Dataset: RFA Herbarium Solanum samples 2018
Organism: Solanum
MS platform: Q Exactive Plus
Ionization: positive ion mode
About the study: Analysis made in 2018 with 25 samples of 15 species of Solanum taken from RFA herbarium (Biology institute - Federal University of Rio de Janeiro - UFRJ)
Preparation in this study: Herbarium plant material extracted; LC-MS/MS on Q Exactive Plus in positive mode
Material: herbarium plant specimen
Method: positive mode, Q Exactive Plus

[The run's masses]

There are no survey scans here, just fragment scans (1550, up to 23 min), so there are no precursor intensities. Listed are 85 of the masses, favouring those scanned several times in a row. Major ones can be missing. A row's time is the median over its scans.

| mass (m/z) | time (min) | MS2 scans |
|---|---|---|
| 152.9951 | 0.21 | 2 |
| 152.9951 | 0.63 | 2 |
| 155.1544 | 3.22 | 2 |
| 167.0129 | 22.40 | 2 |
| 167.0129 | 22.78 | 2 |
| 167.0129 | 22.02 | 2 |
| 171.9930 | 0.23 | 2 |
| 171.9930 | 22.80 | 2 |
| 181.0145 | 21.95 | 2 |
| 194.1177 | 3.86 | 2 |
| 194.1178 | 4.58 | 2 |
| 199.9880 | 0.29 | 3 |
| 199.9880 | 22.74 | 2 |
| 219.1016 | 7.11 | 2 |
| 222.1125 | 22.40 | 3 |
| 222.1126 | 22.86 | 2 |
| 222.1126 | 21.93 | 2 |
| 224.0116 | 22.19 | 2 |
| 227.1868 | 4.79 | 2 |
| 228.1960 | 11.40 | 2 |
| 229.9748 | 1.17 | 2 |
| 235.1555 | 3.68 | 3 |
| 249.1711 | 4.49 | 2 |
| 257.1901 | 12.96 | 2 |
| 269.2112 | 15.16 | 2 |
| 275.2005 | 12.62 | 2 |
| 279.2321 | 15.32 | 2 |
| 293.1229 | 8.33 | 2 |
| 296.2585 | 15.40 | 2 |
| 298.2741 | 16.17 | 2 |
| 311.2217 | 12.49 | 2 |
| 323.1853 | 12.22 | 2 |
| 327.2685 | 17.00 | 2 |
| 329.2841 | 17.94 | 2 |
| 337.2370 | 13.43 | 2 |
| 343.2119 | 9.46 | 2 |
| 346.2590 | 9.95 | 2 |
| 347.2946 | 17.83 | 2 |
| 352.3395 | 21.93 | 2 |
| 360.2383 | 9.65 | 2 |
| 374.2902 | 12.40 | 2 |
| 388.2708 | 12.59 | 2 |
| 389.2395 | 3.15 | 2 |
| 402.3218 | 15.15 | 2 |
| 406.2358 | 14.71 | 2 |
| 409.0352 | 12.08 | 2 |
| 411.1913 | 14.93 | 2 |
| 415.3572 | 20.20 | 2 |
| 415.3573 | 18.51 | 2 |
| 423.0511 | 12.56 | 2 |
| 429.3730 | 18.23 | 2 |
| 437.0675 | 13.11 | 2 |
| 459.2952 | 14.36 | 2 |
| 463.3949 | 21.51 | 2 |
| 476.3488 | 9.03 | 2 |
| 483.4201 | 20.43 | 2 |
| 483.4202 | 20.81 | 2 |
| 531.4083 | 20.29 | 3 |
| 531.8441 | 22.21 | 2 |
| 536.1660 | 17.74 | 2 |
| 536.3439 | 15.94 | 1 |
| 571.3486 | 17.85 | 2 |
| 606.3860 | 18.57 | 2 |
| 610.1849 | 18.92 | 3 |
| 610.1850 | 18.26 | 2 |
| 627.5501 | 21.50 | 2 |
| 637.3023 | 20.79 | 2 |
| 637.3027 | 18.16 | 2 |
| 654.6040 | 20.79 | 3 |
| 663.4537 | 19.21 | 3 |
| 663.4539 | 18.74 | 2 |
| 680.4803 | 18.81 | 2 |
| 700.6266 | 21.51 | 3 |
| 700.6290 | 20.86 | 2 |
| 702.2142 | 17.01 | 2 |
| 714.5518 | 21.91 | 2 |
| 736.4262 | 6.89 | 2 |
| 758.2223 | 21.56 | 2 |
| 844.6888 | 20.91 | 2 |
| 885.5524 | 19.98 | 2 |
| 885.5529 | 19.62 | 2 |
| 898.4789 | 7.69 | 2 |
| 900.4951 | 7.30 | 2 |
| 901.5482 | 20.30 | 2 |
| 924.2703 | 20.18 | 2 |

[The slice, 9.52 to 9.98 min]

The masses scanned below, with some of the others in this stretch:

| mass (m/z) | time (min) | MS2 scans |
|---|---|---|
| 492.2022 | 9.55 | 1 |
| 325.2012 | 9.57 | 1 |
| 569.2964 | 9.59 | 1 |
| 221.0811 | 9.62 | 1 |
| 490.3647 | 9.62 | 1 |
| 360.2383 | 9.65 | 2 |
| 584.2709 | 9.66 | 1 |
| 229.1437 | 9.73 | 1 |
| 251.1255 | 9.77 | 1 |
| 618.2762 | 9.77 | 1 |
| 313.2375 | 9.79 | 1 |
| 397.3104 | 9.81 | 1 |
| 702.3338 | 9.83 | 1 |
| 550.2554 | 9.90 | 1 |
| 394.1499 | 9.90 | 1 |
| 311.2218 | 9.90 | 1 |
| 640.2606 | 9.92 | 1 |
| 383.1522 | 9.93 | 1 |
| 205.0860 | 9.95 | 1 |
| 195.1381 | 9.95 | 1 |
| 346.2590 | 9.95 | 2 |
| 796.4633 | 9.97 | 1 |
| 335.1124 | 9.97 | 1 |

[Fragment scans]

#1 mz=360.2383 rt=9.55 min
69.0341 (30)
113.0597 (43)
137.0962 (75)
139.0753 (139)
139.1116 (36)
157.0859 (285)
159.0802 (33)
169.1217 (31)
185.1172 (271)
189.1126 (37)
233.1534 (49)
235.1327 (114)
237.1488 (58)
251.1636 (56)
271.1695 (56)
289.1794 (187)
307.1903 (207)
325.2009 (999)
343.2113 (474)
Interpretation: Composition C18H34NO6+; not identified further. Estimated probability 1.00.
Peaks:
- 113.0597 = C6H9O2+
- 137.0962 = C9H13O+
- 139.0753 = C8H11O2+
- 157.0859 = C8H13O3+
- 185.1172 = C10H17O3+ (loss of C8H17NO3)
- 233.1534 = C15H21O2+
- 251.1636 = C15H23O3+
- 271.1695 = C18H23O2+
- 289.1794 = C18H25O3+
- 307.1903 = C18H27O4+ (loss of 2 H2O + NH3)
- 325.2009 = C18H29O5+ (loss of H2O + NH3)
- 343.2113 = C18H31O6+ (loss of NH3)

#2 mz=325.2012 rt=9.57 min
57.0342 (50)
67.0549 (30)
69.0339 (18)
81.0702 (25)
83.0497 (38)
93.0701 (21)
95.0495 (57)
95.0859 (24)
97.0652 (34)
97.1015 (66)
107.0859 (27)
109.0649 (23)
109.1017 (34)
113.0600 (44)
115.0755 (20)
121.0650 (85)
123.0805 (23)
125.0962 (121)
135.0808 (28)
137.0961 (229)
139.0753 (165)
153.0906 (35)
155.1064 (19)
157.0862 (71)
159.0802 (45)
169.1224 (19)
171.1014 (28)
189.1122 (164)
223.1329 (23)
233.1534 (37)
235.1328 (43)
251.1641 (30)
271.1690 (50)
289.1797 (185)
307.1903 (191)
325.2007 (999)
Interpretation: Composition C18H29O5+; not identified further. Estimated probability 1.00.
Peaks:
- 57.0342 = C3H5O+
- 67.0549 = C5H7+
- 69.0339 = C4H5O+
- 81.0702 = C6H9+
- 83.0497 = C5H7O+
- 93.0701 = C7H9+
- 95.0495 = C6H7O+
- 95.0859 = C7H11+
- 97.0652 = C6H9O+
- 97.1015 = C7H13+
- 107.0859 = C8H11+
- 109.0649 = C7H9O+
- 109.1017 = C8H13+
- 113.0600 = C6H9O2+
- 115.0755 = C6H11O2+
- 121.0650 = C8H9O+
- 123.0805 = C8H11O+
- 125.0962 = C8H13O+
- 135.0808 = C9H11O+ (loss of C9H18O4)
- 137.0961 = C9H13O+ (loss of C9H16O4)
- 139.0753 = C8H11O2+ (loss of C10H18O3)
- 153.0906 = C9H13O2+ (loss of C9H16O3)
- 155.1064 = C9H15O2+ (loss of C9H14O3)
- 157.0862 = C8H13O3+ (loss of C10H16O2)
- 159.0802 = C11H11O+
- 169.1224 = C10H17O2+ (loss of C8H12O3)
- 171.1014 = C9H15O3+ (loss of C9H14O2)
- 189.1122 = C9H17O4+ (loss of C9H12O)
- 223.1329 = C13H19O3+ (loss of C5H10O2)
- 233.1534 = C15H21O2+ (loss of C3H8O3)
- 235.1328 = C14H19O3+ (loss of C4H10O2)
- 251.1641 = C15H23O3+ (loss of C3H6O2)
- 271.1690 = C18H23O2+ (loss of 3 H2O)
- 289.1797 = C18H25O3+ (loss of 2 H2O)
- 307.1903 = C18H27O4+ (loss of H2O)
- 325.2007 = precursor

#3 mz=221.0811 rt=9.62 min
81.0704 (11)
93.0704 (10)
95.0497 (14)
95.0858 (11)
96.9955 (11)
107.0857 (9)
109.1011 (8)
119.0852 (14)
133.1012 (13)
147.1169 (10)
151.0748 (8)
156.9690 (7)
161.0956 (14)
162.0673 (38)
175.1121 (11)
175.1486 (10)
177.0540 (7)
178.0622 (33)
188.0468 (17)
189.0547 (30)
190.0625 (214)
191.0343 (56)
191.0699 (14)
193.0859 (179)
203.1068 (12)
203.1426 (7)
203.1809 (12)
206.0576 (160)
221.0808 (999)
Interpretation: Composition C12H13O4+; not identified further. Estimated probability 1.00. Class: Cinnamic acids and derivatives.
Peaks:
- 81.0704 = C6H9+ (loss of C6H4O4)
- 93.0704 = C7H9+ (loss of C5H4O4)
- 95.0497 = C6H7O+ (loss of C6H6O3)
- 107.0857 = C8H11+ (loss of C4H2O4)
- 119.0852 = C9H11+ (loss of C3H2O4)
- 133.1012 = C10H13+ (loss of C2O4)
- 162.0673 = C10H10O2+•
- 178.0622 = C10H10O3+•
- 189.0547 = C11H9O3+ (loss of CH4O)
- 190.0625 = C11H10O3+•
- 191.0343 = C10H7O4+ (loss of C2H6)
- 191.0699 = C11H11O3+ (loss of CH2O)
- 193.0859 = C11H13O3+ (loss of CO)
- 206.0576 = C11H10O4+•
- 221.0808 = precursor

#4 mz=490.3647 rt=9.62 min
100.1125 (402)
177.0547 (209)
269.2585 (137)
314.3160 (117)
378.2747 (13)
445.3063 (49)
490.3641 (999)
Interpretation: Precursor loses C2H7N to 445.3063. Small ions: 100.1125 C6H14N+.

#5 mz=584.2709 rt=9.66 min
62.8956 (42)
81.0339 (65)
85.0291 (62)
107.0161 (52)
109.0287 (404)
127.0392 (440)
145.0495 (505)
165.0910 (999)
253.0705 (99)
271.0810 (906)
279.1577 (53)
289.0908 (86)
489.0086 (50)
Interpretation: Tentative composition C28H42NO12+. Estimated probability 0.64.
Peaks:
- 81.0339 = C5H5O+
- 85.0291 = C4H5O2+
- 109.0287 = C6H5O2+
- 127.0392 = C6H7O3+
- 145.0495 = C6H9O4+
- 165.0910 = C10H13O2+
- 253.0705 = C12H13O6+
- 271.0810 = C12H15O7+

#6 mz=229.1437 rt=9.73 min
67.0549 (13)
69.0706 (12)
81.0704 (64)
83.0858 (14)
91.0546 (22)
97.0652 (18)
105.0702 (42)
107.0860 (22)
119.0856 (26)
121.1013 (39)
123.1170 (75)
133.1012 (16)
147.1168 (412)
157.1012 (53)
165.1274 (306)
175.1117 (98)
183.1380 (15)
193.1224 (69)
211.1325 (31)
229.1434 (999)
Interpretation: Tentative: FA 12:2;O2 (C12H20O4, [M+H]+). Only the carbons, unsaturation and extra oxygens of the chain are known.
Peaks:
- 67.0549 = C5H7+ (loss of C7H14O4)
- 69.0706 = C5H9+ (loss of C7H12O4)
- 81.0704 = C6H9+ (loss of C6H12O4)
- 83.0858 = C6H11+ (loss of C6H10O4)
- 91.0546 = C7H7+
- 97.0652 = C6H9O+ (loss of C6H12O3)
- 105.0702 = C8H9+
- 107.0860 = C8H11+ (loss of C4H10O4)
- 119.0856 = C9H11+
- 121.1013 = C9H13+ (loss of C3H8O4)
- 123.1170 = C9H15+ (loss of C3H6O4)
- 133.1012 = C10H13+
- 147.1168 = C11H15+
- 157.1012 = C12H13+
- 165.1274 = C11H17O+ (loss of CH2O2 + H2O)
- 175.1117 = C12H15O+ (loss of 3 H2O)
- 183.1380 = C11H19O2+ (loss of CH2O2)
- 193.1224 = C12H17O2+ (loss of 2 H2O)
- 229.1434 = precursor

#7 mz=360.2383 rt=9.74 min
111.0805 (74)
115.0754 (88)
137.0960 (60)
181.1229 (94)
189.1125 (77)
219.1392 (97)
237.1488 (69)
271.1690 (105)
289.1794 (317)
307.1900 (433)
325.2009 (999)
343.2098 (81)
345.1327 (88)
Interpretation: Composition C18H34NO6+; not identified further. Estimated probability 1.00.
Peaks:
- 111.0805 = C7H11O+
- 115.0754 = C6H11O2+
- 137.0960 = C9H13O+
- 181.1229 = C11H17O2+ (loss of C7H17NO4)
- 189.1125 = C9H17O4+ (loss of C9H17NO2)
- 271.1690 = C18H23O2+
- 289.1794 = C18H25O3+
- 307.1900 = C18H27O4+ (loss of 2 H2O + NH3)
- 325.2009 = C18H29O5+ (loss of H2O + NH3)

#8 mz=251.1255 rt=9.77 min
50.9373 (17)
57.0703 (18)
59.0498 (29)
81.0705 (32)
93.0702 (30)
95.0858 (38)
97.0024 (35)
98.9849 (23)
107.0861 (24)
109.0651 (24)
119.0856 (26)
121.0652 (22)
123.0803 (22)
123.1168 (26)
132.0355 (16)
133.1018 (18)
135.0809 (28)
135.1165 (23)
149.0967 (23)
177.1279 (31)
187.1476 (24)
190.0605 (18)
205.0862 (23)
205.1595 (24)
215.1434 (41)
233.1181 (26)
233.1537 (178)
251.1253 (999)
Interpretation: Appears at about the same time as scan 6, and together they fit one molecule, C12H20O4, as [M+H]+ there and [M+Na]+ here. So this ion is probably C12H20NaO4+.
Peaks:
- 57.0703 = C4H9+ (loss of C8H11NaO4)
- 59.0498 = C3H7O+ (loss of C9H13NaO3)
- 81.0705 = C6H9+ (loss of C6H11NaO4)
- 93.0702 = C7H9+ (loss of C5H11NaO4)
- 95.0858 = C7H11+ (loss of C5H9NaO4)
- 107.0861 = C8H11+ (loss of C4H9NaO4)
- 109.0651 = C7H9O+ (loss of C5H11NaO3)
- 119.0856 = C9H11+
- 121.0652 = C8H9O+
- 123.0803 = C8H11O+ (loss of C4H9NaO3)
- 123.1168 = C9H15+ (loss of C3H5NaO4)
- 133.1018 = C10H13+
- 135.0809 = C9H11O+
- 135.1165 = C10H15+ (loss of C2H5NaO4)
- 149.0967 = C10H13O+
- 177.1279 = C12H17O+
- 251.1253 = precursor

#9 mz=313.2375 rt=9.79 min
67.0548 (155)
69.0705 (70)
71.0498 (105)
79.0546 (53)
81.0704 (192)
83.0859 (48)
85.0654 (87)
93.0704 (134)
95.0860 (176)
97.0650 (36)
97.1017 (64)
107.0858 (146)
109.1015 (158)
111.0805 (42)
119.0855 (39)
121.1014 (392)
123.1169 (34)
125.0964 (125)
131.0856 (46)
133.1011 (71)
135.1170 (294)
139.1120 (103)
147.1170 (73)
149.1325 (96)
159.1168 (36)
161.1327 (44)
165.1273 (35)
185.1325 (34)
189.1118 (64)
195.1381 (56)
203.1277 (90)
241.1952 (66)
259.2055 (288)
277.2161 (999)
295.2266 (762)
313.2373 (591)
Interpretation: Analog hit: FA 18:2;O3 | [M+H-H2O]+ | delta +2.0157 | +H2. Ion formula C18H33O4+. Likely change: two more hydrogens (a reduced form). The formula is firmer than the structure.
Peaks:
- 67.0548 = C5H7+
- 69.0705 = C5H9+
- 79.0546 = C6H7+
- 81.0704 = C6H9+
- 83.0859 = C6H11+
- 85.0654 = C5H9O+
- 93.0704 = C7H9+
- 95.0860 = C7H11+
- 97.0650 = C6H9O+
- 97.1017 = C7H13+
- 107.0858 = C8H11+
- 109.1015 = C8H13+
- 111.0805 = C7H11O+
- 119.0855 = C9H11+
- 121.1014 = C9H13+ (loss of C9H20O4)
- 123.1169 = C9H15+ (loss of C9H18O4)
- 125.0964 = C8H13O+ (loss of C10H20O3)
- 131.0856 = C10H11+
- 133.1011 = C10H13+
- 135.1170 = C10H15+ (loss of C8H18O4)
- 139.1120 = C9H15O+ (loss of C9H18O3)
- 147.1170 = C11H15+
- 149.1325 = C11H17+ (loss of C7H16O4)
- 159.1168 = C12H15+
- 161.1327 = C12H17+
- 165.1273 = C11H17O+ (loss of C7H16O3)
- 195.1381 = C12H19O2+ (loss of C6H14O2)
- 241.1952 = C18H25+
- 259.2055 = C18H27O+ (loss of 3 H2O)
- 277.2161 = C18H29O2+ (loss of 2 H2O)
- 295.2266 = C18H31O3+ (loss of H2O)
- 313.2373 = precursor

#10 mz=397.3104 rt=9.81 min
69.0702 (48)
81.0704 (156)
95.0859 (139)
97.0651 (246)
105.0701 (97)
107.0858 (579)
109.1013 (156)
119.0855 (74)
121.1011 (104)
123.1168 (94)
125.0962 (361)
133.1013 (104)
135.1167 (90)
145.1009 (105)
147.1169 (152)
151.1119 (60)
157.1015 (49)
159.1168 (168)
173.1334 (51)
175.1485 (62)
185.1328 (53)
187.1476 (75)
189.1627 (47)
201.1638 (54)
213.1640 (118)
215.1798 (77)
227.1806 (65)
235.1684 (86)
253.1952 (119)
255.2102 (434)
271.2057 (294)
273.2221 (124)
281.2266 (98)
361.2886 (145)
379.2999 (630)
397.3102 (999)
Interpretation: Composition C27H41O2+; not identified further. Estimated probability 1.00. Class: Steroids and steroid derivatives.
Peaks:
- 69.0702 = C5H9+
- 81.0704 = C6H9+
- 95.0859 = C7H11+
- 97.0651 = C6H9O+
- 105.0701 = C8H9+
- 107.0858 = C8H11+
- 109.1013 = C8H13+
- 119.0855 = C9H11+
- 121.1011 = C9H13+
- 123.1168 = C9H15+
- 125.0962 = C8H13O+
- 133.1013 = C10H13+
- 135.1167 = C10H15+
- 145.1009 = C11H13+
- 147.1169 = C11H15+
- 151.1119 = C10H15O+
- 157.1015 = C12H13+
- 159.1168 = C12H15+
- 173.1334 = C13H17+
- 175.1485 = C13H19+
- 185.1328 = C14H17+
- 187.1476 = C14H19+
- 201.1638 = C15H21+ (loss of C12H20O2)
- 213.1640 = C16H21+ (loss of C11H20O2)
- 215.1798 = C16H23+ (loss of C11H18O2)
- 253.1952 = C19H25+ (loss of C8H16O2)
- 255.2102 = C19H27+ (loss of C8H14O2)
- 271.2057 = C19H27O+ (loss of C8H14O)
- 273.2221 = C19H29O+ (loss of C8H12O)
- 281.2266 = C21H29+ (loss of C6H12O2)
- 361.2886 = C27H37+ (loss of 2 H2O)
- 379.2999 = C27H39O+ (loss of H2O)
- 397.3102 = precursor

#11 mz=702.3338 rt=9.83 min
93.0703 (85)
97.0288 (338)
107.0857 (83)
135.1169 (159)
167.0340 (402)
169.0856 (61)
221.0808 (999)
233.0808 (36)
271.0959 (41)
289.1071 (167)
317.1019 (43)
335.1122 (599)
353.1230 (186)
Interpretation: Formula candidates: C40H46F2N3O6+ 0.84. If right, neutral C40H45F2N3O6, [M+H]+. Under C40H46F2N3O6+: assigned product ions: 317.1019 C17H17O6+, 289.1071 C16H17O5+, 271.0959 C16H15O4+, 221.0808 C12H13O4+, 169.0856 C9H13O3+, 167.0340 C8H7O4+, 135.1169 C10H15+, 107.0857 C8H11+.

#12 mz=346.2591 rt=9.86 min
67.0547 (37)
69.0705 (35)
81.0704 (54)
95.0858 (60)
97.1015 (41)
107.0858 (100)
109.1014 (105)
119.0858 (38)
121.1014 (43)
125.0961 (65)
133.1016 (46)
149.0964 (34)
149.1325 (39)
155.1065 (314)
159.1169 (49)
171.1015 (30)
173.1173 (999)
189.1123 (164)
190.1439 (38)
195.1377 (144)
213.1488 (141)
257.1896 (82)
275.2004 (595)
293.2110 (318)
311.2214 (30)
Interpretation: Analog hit: FA 18:1;O3 | [M+NH4]+ | delta -2.0157 | -H2. Formula C18H32O5, [M+NH4]+. The formula is firmer than the structure.
Peaks:
- 107.0858 = C8H11+
- 109.1014 = C8H13+
- 119.0858 = C9H11+
- 121.1014 = C9H13+
- 125.0961 = C8H13O+
- 133.1016 = C10H13+
- 149.0964 = C10H13O+
- 149.1325 = C11H17+
- 155.1065 = C9H15O2+ (loss of C9H21NO3)
- 159.1169 = C12H15+
- 171.1015 = C9H15O3+ (loss of C9H21NO2)
- 173.1173 = C9H17O3+ (loss of C9H19NO2)
- 190.1439 = C9H20NO3+ (loss of C9H16O2)
- 213.1488 = C12H21O3+ (loss of C6H15NO2)
- 257.1896 = C18H25O+
- 275.2004 = C18H27O2+
- 293.2110 = C18H29O3+ (loss of 2 H2O + NH3)
- 311.2214 = C18H31O4+ (loss of H2O + NH3)

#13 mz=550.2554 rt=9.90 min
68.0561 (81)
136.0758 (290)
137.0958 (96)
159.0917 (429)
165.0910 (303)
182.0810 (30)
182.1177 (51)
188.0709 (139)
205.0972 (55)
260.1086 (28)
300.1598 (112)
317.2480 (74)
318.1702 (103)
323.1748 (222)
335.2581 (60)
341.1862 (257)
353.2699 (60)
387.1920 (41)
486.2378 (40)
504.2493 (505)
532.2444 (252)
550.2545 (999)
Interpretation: Ion C30H36N3O7+, likely [M+H]+ of C30H35N3O7; structure open. Estimated probability 0.96. Class: Carboxylic acids and derivatives.
Peaks:
- 136.0758 = C8H10NO+
- 137.0958 = C9H13O+
- 159.0917 = C10H11N2+
- 165.0910 = C10H13O2+
- 182.0810 = C9H12NO3+
- 182.1177 = C10H16NO2+
- 188.0709 = C11H10NO2+
- 205.0972 = C11H13N2O2+
- 300.1598 = C18H22NO3+
- 318.1702 = C18H24NO4+
- 323.1748 = C20H23N2O2+
- 341.1862 = C20H25N2O3+
- 387.1920 = C21H27N2O5+ (loss of C9H9NO2)
- 486.2378 = C29H32N3O4+ (loss of CH2O2 + H2O)
- 504.2493 = C29H34N3O5+ (loss of CH2O2)
- 532.2444 = C30H34N3O6+ (loss of H2O)
- 550.2545 = precursor

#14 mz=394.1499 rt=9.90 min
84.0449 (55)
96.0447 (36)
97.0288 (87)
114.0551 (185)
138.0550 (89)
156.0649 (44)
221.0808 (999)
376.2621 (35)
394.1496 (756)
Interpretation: Tentative composition C19H24NO8+. Estimated probability 0.78.
Peaks:
- 84.0449 = C4H6NO+
- 97.0288 = C5H5O2+
- 114.0551 = C5H8NO2+
- 138.0550 = C7H8NO2+
- 156.0649 = C7H10NO3+
- 221.0808 = C12H13O4+ (loss of C7H11NO4)
- 394.1496 = precursor

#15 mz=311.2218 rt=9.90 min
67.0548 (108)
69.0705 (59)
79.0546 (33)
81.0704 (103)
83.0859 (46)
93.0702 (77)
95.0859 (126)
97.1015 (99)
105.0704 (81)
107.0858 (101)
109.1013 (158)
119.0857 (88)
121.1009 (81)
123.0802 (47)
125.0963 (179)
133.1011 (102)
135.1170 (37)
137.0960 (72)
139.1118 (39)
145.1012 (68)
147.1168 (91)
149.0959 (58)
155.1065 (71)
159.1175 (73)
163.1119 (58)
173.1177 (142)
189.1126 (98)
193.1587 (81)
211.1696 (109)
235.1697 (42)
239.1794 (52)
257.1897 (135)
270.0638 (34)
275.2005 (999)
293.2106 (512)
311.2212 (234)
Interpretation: Elutes with scan 12, and the two masses fit one molecule, C18H32O5, as [M+NH4]+ there and [M+H-H2O]+ here. So this ion is probably C18H31O4+.
Peaks:
- 67.0548 = C5H7+
- 69.0705 = C5H9+
- 81.0704 = C6H9+
- 83.0859 = C6H11+
- 93.0702 = C7H9+
- 95.0859 = C7H11+
- 97.1015 = C7H13+
- 105.0704 = C8H9+
- 107.0858 = C8H11+
- 109.1013 = C8H13+
- 119.0857 = C9H11+ (loss of C9H20O4)
- 121.1009 = C9H13+ (loss of C9H18O4)
- 123.0802 = C8H11O+ (loss of C10H20O3)
- 125.0963 = C8H13O+ (loss of C10H18O3)
- 133.1011 = C10H13+ (loss of C8H18O4)
- 137.0960 = C9H13O+ (loss of C9H18O3)
- 145.1012 = C11H13+
- 147.1168 = C11H15+ (loss of C7H16O4)
- 149.0959 = C10H13O+ (loss of C8H18O3)
- 155.1065 = C9H15O2+ (loss of C9H16O2)
- 159.1175 = C12H15+
- 163.1119 = C11H15O+ (loss of C7H16O3)
- 173.1177 = C9H17O3+ (loss of C9H14O)
- 189.1126 = C9H17O4+ (loss of C9H14)
- 193.1587 = C13H21O+ (loss of C5H10O3)
- 211.1696 = C13H23O2+ (loss of C5H8O2)
- 235.1697 = C15H23O2+ (loss of C3H8O2)
- 239.1794 = C18H23+
- 257.1897 = C18H25O+ (loss of 3 H2O)
- 275.2005 = C18H27O2+ (loss of 2 H2O)
- 293.2106 = C18H29O3+ (loss of H2O)
- 311.2212 = precursor

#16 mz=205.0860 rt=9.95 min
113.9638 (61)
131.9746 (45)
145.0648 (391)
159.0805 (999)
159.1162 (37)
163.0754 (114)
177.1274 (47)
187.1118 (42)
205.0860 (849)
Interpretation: Ion C12H13O3+, likely [M+H]+ of C12H12O3; structure open. Estimated probability 0.75.
Peaks:
- 145.0648 = C10H9O+ (loss of C2H4O2)
- 159.0805 = C11H11O+ (loss of CH2O2)
- 163.0754 = C10H11O2+ (loss of C2H2O)
- 205.0860 = precursor

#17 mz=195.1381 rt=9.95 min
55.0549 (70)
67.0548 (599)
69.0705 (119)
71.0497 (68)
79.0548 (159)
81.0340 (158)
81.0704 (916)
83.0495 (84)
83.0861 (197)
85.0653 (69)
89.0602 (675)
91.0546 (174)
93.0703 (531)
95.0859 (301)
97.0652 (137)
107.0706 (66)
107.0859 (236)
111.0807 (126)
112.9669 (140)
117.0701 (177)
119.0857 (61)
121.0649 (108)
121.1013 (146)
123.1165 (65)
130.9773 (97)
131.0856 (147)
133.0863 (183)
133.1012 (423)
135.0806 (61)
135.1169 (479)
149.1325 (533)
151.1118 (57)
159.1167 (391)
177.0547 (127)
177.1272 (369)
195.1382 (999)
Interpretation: Composition C12H19O2+; not identified further. Estimated probability 1.00.
Peaks:
- 55.0549 = C4H7+ (loss of C8H12O2)
- 67.0548 = C5H7+ (loss of C7H12O2)
- 69.0705 = C5H9+ (loss of C7H10O2)
- 71.0497 = C4H7O+ (loss of C8H12O)
- 79.0548 = C6H7+ (loss of C6H12O2)
- 81.0340 = C5H5O+ (loss of C7H14O)
- 81.0704 = C6H9+ (loss of C6H10O2)
- 83.0495 = C5H7O+ (loss of C7H12O)
- 83.0861 = C6H11+ (loss of C6H8O2)
- 85.0653 = C5H9O+ (loss of C7H10O)
- 91.0546 = C7H7+ (loss of C5H12O2)
- 93.0703 = C7H9+ (loss of C5H10O2)
- 95.0859 = C7H11+ (loss of C5H8O2)
- 97.0652 = C6H9O+ (loss of C6H10O)
- 107.0859 = C8H11+ (loss of C4H8O2)
- 111.0807 = C7H11O+ (loss of C5H8O)
- 117.0701 = C9H9+
- 119.0857 = C9H11+ (loss of C3H8O2)
- 121.0649 = C8H9O+ (loss of C4H10O)
- 121.1013 = C9H13+ (loss of C3H6O2)
- 123.1165 = C9H15+ (loss of C3H4O2)
- 131.0856 = C10H11+
- 133.1012 = C10H13+ (loss of C2H6O2)
- 135.0806 = C9H11O+ (loss of C3H8O)
- 135.1169 = C10H15+ (loss of C2H4O2)
- 149.1325 = C11H17+ (loss of CH2O2)
- 151.1118 = C10H15O+ (loss of C2H4O)
- 159.1167 = C12H15+ (loss of 2 H2O)
- 177.1272 = C12H17O+ (loss of H2O)
- 195.1382 = precursor

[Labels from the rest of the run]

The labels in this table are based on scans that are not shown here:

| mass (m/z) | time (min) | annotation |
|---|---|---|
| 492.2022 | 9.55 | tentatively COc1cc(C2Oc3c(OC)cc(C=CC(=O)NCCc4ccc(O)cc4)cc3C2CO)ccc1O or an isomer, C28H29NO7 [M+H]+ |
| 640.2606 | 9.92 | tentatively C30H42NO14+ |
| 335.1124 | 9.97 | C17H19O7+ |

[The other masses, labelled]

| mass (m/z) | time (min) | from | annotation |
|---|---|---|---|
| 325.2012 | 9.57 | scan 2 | C18H29O5+ |
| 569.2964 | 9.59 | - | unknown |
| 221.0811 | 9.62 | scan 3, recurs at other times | C12H13O4+ (perhaps background, or a peak's tail) |
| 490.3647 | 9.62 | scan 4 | unknown |
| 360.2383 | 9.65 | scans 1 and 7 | C18H34NO6+ |
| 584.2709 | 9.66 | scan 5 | tentatively C28H42NO12+ |
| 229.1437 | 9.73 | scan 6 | tentatively FA 12:2;O2 or an isomer, C12H20O4 [M+H]+ |
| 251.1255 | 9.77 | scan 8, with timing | probably [M+Na]+ of the molecule that gives 229.1437 (tentatively FA 12:2;O2 or an isomer) |
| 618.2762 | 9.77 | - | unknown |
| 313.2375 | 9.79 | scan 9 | C18H33O4+ |
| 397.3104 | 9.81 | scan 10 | C27H41O2+ |
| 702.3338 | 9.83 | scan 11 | unknown |
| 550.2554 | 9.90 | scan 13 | probably C30H35N3O7 [M+H]+ |
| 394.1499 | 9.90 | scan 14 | tentatively C19H24NO8+ |
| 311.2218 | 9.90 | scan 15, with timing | probably [M+H-H2O]+ of the molecule that gives 346.2590 (C18H32O5) |
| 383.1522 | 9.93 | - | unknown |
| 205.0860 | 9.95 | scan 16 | probably C12H12O3 [M+H]+ |
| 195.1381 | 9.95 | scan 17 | C12H19O2+ |
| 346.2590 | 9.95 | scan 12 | probably C18H32O5 [M+NH4]+ |
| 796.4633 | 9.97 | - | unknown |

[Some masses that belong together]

- At 9.73 min, 2 masses probably come from one molecule, tentatively FA 12:2;O2 or an isomer (C12H20O4): 229.1437 [M+H]+ and 251.1255 [M+Na]+.
- At 9.95 min, 2 masses probably come from one molecule, C18H32O5: 346.2590 [M+NH4]+ and 311.2218 [M+H-H2O]+.